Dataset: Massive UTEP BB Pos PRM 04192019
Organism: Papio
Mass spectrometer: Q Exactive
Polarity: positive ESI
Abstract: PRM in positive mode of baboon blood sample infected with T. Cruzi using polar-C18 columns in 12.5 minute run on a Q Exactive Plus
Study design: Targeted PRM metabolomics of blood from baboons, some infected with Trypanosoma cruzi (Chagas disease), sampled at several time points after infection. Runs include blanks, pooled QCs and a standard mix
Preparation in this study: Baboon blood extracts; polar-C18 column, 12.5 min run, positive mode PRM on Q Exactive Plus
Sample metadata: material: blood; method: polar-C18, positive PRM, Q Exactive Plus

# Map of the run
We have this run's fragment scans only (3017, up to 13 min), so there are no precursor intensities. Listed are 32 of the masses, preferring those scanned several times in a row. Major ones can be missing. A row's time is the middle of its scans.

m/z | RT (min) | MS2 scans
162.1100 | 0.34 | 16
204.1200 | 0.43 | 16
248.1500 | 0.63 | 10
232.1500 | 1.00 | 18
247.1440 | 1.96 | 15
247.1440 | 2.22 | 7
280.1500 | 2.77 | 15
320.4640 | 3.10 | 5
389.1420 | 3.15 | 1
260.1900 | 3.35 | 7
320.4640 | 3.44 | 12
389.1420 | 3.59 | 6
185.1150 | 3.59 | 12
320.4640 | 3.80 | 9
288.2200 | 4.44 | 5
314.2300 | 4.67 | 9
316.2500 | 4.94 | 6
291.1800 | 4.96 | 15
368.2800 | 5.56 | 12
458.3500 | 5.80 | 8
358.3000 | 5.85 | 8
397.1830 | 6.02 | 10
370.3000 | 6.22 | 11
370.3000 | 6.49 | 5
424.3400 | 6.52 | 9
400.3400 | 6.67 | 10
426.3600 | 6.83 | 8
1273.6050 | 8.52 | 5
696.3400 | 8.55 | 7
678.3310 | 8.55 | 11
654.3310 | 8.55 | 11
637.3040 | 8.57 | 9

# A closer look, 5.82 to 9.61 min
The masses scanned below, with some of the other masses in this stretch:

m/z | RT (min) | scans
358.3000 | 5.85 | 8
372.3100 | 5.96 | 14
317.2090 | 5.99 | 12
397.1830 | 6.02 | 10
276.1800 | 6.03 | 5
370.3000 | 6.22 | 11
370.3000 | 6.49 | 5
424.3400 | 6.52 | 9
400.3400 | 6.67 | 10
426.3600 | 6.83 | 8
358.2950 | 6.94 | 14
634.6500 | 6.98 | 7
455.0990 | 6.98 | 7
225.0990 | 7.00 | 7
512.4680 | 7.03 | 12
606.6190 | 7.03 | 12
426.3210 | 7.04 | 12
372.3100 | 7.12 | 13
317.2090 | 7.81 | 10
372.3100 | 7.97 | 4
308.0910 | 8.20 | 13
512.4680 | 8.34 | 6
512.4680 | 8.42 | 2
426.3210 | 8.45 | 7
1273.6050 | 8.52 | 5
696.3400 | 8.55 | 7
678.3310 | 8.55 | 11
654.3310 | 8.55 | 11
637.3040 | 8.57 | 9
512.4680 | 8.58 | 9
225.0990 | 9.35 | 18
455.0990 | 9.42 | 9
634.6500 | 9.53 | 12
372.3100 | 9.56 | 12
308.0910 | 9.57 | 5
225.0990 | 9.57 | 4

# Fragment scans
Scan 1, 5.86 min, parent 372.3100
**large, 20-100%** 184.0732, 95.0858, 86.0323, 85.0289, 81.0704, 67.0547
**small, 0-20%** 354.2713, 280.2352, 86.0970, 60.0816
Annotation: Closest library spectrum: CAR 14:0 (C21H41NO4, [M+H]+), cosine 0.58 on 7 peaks; too weak to name it. Candidate ion formulas, none certain: C21H42NO4+, score 0.58. If C21H42NO4+: peaks explained: 95.0858 C7H11+, 85.0289 C4H5O2+, 81.0704 C6H9+, 67.0547 C5H7+.

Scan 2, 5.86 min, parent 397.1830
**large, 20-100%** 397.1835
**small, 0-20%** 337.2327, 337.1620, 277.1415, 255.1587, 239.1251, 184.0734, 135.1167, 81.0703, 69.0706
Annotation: Tentative composition C18H30NaO8+.
Peaks: 69.0706 C5H9+; 81.0703 C6H9+; 135.1167 C10H15+; 239.1251 C11H20NaO4+; 277.1415 C14H22NaO4+; 337.1620 C16H26NaO6+ loss of C2H4O2; 397.1835 C18H30NaO8+ (precursor)

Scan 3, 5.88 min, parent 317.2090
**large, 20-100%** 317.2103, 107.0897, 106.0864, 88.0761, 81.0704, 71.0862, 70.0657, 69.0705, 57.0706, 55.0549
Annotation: Candidate ion formulas, none certain: C15H29N2O5+, score 0.45. Low-mass fragments fit 106.0864 C4H12NO2+, 88.0761 C4H10NO+, 81.0704 C6H9+, 71.0862 C5H11+, 70.0657 C4H8N+, 69.0705 C5H9+, 57.0706 C4H9+, 55.0549 C4H7+.

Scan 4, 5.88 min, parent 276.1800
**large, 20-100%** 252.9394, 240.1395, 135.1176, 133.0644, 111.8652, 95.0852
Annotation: Tentative composition C13H26NO5+. A better scan would help confirm this.
Peaks: 95.0852 C7H11+; 133.0644 C9H9O+; 135.1176 C10H15+

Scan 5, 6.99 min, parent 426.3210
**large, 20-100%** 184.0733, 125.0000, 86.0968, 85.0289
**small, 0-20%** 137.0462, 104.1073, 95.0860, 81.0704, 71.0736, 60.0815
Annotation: Low-mass fragments fit 104.1073 C5H14NO+, 95.0860 C7H11+, 86.0968 C5H12N+, 85.0289 C4H5O2+, 81.0704 C6H9+, 60.0815 C3H10N+.

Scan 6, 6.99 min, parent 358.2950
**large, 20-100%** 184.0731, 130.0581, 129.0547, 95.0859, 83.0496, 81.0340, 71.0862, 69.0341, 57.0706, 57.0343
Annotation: Tentative composition C20H40NO4+.
Peaks: 57.0343 C3H5O+; 57.0706 C4H9+; 69.0341 C4H5O+; 71.0862 C5H11+; 81.0340 C5H5O+; 83.0496 C5H7O+; 95.0859 C7H11+; 129.0547 C6H9O3+

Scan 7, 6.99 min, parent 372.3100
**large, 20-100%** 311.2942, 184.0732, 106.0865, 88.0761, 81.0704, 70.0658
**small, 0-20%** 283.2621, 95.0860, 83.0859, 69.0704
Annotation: Tentative composition C21H42NO4+.
Peaks: 69.0704 C5H9+; 81.0704 C6H9+; 83.0859 C6H11+; 95.0860 C7H11+; 283.2621 C18H35O2+ loss of C3H7NO2; 311.2942 C20H39O2+ loss of CH3NO2

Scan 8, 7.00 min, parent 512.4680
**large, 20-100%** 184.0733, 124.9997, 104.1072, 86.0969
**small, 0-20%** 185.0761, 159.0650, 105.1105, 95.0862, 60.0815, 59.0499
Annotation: Low-mass fragments fit 104.1072 C5H14NO+, 95.0862 C7H11+, 86.0969 C5H12N+, 60.0815 C3H10N+, 59.0499 C3H7O+.

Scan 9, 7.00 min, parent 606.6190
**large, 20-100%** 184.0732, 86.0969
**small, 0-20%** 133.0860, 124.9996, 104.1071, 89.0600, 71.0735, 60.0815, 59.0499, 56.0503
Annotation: Low-mass fragments fit 104.1071 C5H14NO+, 89.0600 C4H9O2+, 86.0969 C5H12N+, 60.0815 C3H10N+, 59.0499 C3H7O+.

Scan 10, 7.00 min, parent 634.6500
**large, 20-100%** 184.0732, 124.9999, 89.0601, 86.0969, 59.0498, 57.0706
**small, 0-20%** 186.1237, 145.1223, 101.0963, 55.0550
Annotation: Low-mass fragments fit 89.0601 C4H9O2+, 86.0969 C5H12N+, 59.0498 C3H7O+, 57.0706 C4H9+, 55.0550 C4H7+.

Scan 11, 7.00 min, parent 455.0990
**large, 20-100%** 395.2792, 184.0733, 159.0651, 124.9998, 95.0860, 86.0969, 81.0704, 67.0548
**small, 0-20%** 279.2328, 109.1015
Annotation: Low-mass fragments fit 109.1015 C8H13+, 95.0860 C7H11+, 86.0969 C5H12N+, 81.0704 C6H9+, 67.0548 C5H7+.

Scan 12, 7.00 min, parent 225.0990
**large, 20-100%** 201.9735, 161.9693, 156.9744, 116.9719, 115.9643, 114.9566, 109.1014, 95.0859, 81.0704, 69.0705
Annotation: Reads as inorganic or metal-containing ion. A better scan would help confirm this.

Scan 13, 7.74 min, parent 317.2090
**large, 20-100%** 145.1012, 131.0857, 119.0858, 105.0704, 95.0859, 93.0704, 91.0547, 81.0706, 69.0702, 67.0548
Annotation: Tentative composition C20H29O3+.
Peaks: 67.0548 C5H7+; 69.0702 C5H9+; 81.0706 C6H9+; 91.0547 C7H7+; 93.0704 C7H9+; 95.0859 C7H11+; 105.0704 C8H9+; 119.0858 C9H11+; 131.0857 C10H11+; 145.1012 C11H13+

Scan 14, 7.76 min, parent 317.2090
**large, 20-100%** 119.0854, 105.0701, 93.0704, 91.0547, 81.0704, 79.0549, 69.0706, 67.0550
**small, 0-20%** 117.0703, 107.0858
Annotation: Tentative composition C20H29O3+.
Peaks: 67.0550 C5H7+; 69.0706 C5H9+; 79.0549 C6H7+; 81.0704 C6H9+; 91.0547 C7H7+; 93.0704 C7H9+; 105.0701 C8H9+; 107.0858 C8H11+; 117.0703 C9H9+; 119.0854 C9H11+

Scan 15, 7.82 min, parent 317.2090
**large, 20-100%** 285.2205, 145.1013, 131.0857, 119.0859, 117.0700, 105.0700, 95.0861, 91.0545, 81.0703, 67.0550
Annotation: Tentative composition C20H29O3+.
Peaks: 67.0550 C5H7+; 81.0703 C6H9+; 91.0545 C7H7+; 95.0861 C7H11+; 105.0700 C8H9+; 117.0700 C9H9+; 119.0859 C9H11+; 131.0857 C10H11+; 145.1013 C11H13+

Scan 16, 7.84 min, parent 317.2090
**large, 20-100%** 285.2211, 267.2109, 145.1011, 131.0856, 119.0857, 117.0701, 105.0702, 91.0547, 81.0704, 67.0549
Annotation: Tentative composition C20H29O3+.
Peaks: 67.0549 C5H7+; 81.0704 C6H9+; 91.0547 C7H7+; 105.0702 C8H9+; 117.0701 C9H9+; 119.0857 C9H11+; 131.0856 C10H11+; 145.1011 C11H13+

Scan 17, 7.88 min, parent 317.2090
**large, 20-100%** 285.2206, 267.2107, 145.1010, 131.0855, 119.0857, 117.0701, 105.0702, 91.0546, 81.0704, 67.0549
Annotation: Tentative composition C20H29O3+.
Peaks: 67.0549 C5H7+; 81.0704 C6H9+; 91.0546 C7H7+; 105.0702 C8H9+; 117.0701 C9H9+; 119.0857 C9H11+; 131.0855 C10H11+; 145.1010 C11H13+

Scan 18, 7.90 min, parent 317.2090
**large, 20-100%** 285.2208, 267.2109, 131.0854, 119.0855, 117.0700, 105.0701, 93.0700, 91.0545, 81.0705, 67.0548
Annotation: Tentative composition C20H29O3+.
Peaks: 67.0548 C5H7+; 81.0705 C6H9+; 91.0545 C7H7+; 93.0700 C7H9+; 105.0701 C8H9+; 117.0700 C9H9+; 119.0855 C9H11+; 131.0854 C10H11+

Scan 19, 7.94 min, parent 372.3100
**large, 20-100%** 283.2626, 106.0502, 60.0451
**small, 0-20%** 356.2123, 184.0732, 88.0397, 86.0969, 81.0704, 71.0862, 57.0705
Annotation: Tentative: Ser-C18:0 (C21H41NO4, [M+H]+), CCCCCCCCCCCCCCCCCC(=O)NC(CO)C(=O)O, or a close isomer. The spectrum does not place double bonds or branches.
Peaks: 57.0705 C4H9+; 60.0451 C2H6NO+; 71.0862 C5H11+; 81.0704 C6H9+; 88.0397 C3H6NO2+; 106.0502 C3H8NO3+

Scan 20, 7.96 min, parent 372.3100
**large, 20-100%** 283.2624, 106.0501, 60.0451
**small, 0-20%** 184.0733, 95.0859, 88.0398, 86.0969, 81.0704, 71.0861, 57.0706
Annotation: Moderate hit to Ser-C18:0, CCCCCCCCCCCCCCCCCC(=O)NC(CO)C(=O)O; C21H41NO4 as [M+H]+. The formula is firmer than the structure. Chain, branch and double-bond positions are not determined.
Peaks: 57.0706 C4H9+; 60.0451 C2H6NO+; 71.0861 C5H11+; 81.0704 C6H9+; 88.0398 C3H6NO2+; 95.0859 C7H11+; 106.0501 C3H8NO3+

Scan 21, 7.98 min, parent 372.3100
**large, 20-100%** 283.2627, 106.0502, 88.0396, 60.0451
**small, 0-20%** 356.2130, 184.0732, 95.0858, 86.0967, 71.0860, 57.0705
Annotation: Level 3: C21H41NO4 | [M+H]+ | Ser-C18:0 or isomer | C(CCCC)CCCCCCCCCCCCC(=O)NC(CO)C(=O)O Chain, branch and double-bond positions are not determined.
Peaks: 57.0705 C4H9+; 60.0451 C2H6NO+; 71.0860 C5H11+; 88.0396 C3H6NO2+; 95.0858 C7H11+; 106.0502 C3H8NO3+

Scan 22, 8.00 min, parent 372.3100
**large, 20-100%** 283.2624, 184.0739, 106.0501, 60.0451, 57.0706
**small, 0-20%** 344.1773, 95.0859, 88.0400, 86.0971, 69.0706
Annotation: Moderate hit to Ser-C18:0, CCCCCCCCCCCCCCCCCC(=O)NC(CO)C(=O)O; C21H41NO4 as [M+H]+. The formula is firmer than the structure. Branching and double-bond position are not determined by this spectrum.
Peaks: 57.0706 C4H9+; 60.0451 C2H6NO+; 88.0400 C3H6NO2+; 95.0859 C7H11+; 106.0501 C3H8NO3+

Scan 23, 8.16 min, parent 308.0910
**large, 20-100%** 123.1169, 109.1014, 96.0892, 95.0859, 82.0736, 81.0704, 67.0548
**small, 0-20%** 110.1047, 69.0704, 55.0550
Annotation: Formula only (level 4): ion C18H14NO4+; adduct uncertain.
Peaks: 55.0550 C4H7+; 67.0548 C5H7+

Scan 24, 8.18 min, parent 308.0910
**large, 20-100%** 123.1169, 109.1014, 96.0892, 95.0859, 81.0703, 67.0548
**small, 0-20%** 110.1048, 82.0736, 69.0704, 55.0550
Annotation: Precursor ion composition C18H14NO4+; no structure assigned.
Peaks: 55.0550 C4H7+; 67.0548 C5H7+

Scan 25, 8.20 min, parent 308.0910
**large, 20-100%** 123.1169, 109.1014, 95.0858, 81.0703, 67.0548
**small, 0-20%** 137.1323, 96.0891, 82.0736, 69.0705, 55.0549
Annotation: Formula only (level 4): ion C18H14NO4+; adduct uncertain.
Peaks: 55.0549 C4H7+; 67.0548 C5H7+

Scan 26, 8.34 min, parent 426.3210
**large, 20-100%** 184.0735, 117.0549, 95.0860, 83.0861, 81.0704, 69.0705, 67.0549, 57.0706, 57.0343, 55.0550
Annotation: Candidate ion formulas, none certain: C24H44NO5+, score 0.61. If C24H44NO5+: peaks explained: 117.0549 C5H9O3+, 95.0860 C7H11+, 83.0861 C6H11+, 81.0704 C6H9+, 69.0705 C5H9+, 67.0549 C5H7+, 57.0706 C4H9+, 57.0343 C3H5O+, 55.0550 C4H7+.

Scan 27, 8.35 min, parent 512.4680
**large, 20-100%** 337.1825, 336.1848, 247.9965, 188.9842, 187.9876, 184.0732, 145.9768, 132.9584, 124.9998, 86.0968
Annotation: Low-mass fragments fit 86.0968 C5H12N+.

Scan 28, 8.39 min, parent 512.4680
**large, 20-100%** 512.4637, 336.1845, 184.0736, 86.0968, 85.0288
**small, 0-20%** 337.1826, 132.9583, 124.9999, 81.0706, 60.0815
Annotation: acylcarnitine; CAR 24:0; C31H61NO4; [M+H]+. Branching and the place of the chain on the backbone are not determined.
Peaks: 60.0815 C3H10N+; 81.0706 C6H9+; 85.0288 C4H5O2+; 86.0968 C5H12N+; 512.4637 C31H62NO4+ (precursor)

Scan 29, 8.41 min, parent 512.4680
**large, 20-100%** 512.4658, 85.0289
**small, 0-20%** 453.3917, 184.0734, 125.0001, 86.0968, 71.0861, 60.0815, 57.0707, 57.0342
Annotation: acylcarnitine; CAR 24:0; C31H61NO4; [M+H]+. Branching and the place of the chain on the backbone are not determined.
Peaks: 60.0815 C3H10N+; 85.0289 C4H5O2+; 86.0968 C5H12N+; 512.4658 C31H62NO4+ (precursor)

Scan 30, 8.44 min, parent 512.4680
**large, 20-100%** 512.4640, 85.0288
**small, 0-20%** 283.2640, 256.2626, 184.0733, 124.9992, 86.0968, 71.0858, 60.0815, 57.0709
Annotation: Fragments are those of a acylcarnitine. Mass fits CAR 24:0, C31H61NO4, as [M+H]+. The spectrum gives chain length, not branching or attachment site.
Peaks: 57.0709 C4H9+; 60.0815 C3H10N+; 85.0288 C4H5O2+; 86.0968 C5H12N+; 256.2626 C16H34NO+; 283.2640 C18H35O2+; 512.4640 C31H62NO4+ (precursor)

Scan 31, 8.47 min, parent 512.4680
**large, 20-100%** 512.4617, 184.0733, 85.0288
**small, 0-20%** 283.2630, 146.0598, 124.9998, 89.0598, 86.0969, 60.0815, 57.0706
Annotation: acylcarnitine; CAR 24:0; C31H61NO4; [M+H]+. Branching and the place of the chain on the backbone are not determined.
Peaks: 57.0706 C4H9+; 60.0815 C3H10N+; 85.0288 C4H5O2+; 86.0969 C5H12N+; 283.2630 C18H35O2+

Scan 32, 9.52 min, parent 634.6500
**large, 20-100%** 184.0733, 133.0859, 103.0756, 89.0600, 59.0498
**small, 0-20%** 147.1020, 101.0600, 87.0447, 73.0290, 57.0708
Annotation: Low-mass fragments fit 89.0600 C4H9O2+, 87.0447 C4H7O2+, 73.0290 C3H5O2+, 59.0498 C3H7O+, 57.0708 C4H9+.

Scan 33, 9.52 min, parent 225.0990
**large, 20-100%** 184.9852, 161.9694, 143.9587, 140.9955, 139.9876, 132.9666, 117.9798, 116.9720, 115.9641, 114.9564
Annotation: Reads as inorganic or metal-containing ion. A better scan would help confirm this.

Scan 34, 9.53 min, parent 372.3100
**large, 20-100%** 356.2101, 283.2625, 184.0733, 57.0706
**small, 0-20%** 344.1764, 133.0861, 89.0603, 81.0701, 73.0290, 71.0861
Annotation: Tentative composition C21H42NO4+. A better scan would help confirm this.
Peaks: 57.0706 C4H9+; 71.0861 C5H11+; 73.0290 C3H5O2+; 81.0701 C6H9+; 283.2625 C18H35O2+ loss of C3H7NO2

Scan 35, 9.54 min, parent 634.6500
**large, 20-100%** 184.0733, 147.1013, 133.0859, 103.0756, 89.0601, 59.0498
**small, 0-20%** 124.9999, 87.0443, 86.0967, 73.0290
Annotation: Low-mass fragments fit 89.0601 C4H9O2+, 87.0443 C4H7O2+, 86.0967 C5H12N+, 73.0290 C3H5O2+, 59.0498 C3H7O+.

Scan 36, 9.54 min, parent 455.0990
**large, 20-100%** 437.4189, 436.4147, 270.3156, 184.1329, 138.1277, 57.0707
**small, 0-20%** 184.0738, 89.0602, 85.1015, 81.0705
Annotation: Low-mass fragments fit 89.0602 C4H9O2+, 85.1015 C6H13+, 81.0705 C6H9+, 57.0707 C4H9+.

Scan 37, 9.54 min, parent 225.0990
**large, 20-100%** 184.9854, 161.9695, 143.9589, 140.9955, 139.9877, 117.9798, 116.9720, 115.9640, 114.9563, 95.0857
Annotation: Reads as inorganic or metal-containing ion. A better scan would help confirm this.

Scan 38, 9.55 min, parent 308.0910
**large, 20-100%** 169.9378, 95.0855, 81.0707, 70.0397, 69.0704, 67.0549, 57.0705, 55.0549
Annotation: Tentative composition C18H14NO4+. A better scan would help confirm this.

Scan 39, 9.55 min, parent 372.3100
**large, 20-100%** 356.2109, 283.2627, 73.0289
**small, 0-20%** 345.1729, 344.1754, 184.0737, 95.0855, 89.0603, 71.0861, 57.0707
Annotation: Tentative composition C21H42NO4+. A better scan would help confirm this.
Peaks: 57.0707 C4H9+; 71.0861 C5H11+; 73.0289 C3H5O2+; 95.0855 C7H11+; 283.2627 C18H35O2+ loss of C3H7NO2

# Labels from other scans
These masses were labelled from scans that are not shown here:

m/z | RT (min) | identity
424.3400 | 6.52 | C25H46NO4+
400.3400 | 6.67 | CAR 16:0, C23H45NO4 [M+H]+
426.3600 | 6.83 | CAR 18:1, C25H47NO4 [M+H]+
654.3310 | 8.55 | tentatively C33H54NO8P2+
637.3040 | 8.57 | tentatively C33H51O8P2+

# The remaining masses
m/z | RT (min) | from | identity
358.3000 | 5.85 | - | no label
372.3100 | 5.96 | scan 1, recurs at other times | no label (perhaps background, or a peak's tail)
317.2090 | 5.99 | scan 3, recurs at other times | no label (perhaps background, or a peak's tail)
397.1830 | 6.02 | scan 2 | tentatively C18H30NaO8+
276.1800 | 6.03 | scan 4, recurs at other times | tentatively C13H26NO5+ (perhaps background, or a peak's tail)
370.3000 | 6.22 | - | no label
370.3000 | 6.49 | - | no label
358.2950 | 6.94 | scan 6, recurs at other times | tentatively C20H40NO4+ (perhaps background, or a peak's tail)
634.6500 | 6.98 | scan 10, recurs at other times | no label (perhaps background, or a peak's tail)
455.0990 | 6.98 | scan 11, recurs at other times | no label (perhaps background, or a peak's tail)
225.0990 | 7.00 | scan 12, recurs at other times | probably an inorganic or metal-containing ion (perhaps background, or a peak's tail)
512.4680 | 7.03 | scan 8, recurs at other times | no label (perhaps background, or a peak's tail)
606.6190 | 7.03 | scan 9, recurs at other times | no label (perhaps background, or a peak's tail)
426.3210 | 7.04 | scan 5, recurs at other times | no label (perhaps background, or a peak's tail)
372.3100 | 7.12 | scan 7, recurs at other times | tentatively C21H42NO4+ (perhaps background, or a peak's tail)
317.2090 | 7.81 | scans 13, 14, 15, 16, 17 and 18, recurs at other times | tentatively C20H29O3+ (perhaps background, or a peak's tail)
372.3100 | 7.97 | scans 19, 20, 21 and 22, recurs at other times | tentatively Ser-C18:0 or an isomer, C21H41NO4 [M+H]+ (perhaps background, or a peak's tail)
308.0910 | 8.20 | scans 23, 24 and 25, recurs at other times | C18H14NO4+ (perhaps background, or a peak's tail)
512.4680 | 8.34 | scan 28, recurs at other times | CAR 24:0, C31H61NO4 [M+H]+ (perhaps background, or a peak's tail)
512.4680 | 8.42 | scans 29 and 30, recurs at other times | CAR 24:0, C31H61NO4 [M+H]+ (perhaps background, or a peak's tail)
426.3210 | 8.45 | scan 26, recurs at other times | no label (perhaps background, or a peak's tail)
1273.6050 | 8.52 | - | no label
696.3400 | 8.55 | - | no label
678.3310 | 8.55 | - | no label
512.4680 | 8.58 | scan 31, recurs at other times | CAR 24:0, C31H61NO4 [M+H]+ (perhaps background, or a peak's tail)
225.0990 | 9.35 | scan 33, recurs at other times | probably an inorganic or metal-containing ion (perhaps background, or a peak's tail)
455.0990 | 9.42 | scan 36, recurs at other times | no label (perhaps background, or a peak's tail)
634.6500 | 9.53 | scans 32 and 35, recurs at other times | no label (perhaps background, or a peak's tail)
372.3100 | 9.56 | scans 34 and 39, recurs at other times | tentatively C21H42NO4+ (perhaps background, or a peak's tail)
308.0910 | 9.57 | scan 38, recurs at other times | tentatively C18H14NO4+ (perhaps background, or a peak's tail)
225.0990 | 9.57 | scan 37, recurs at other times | probably an inorganic or metal-containing ion (perhaps background, or a peak's tail)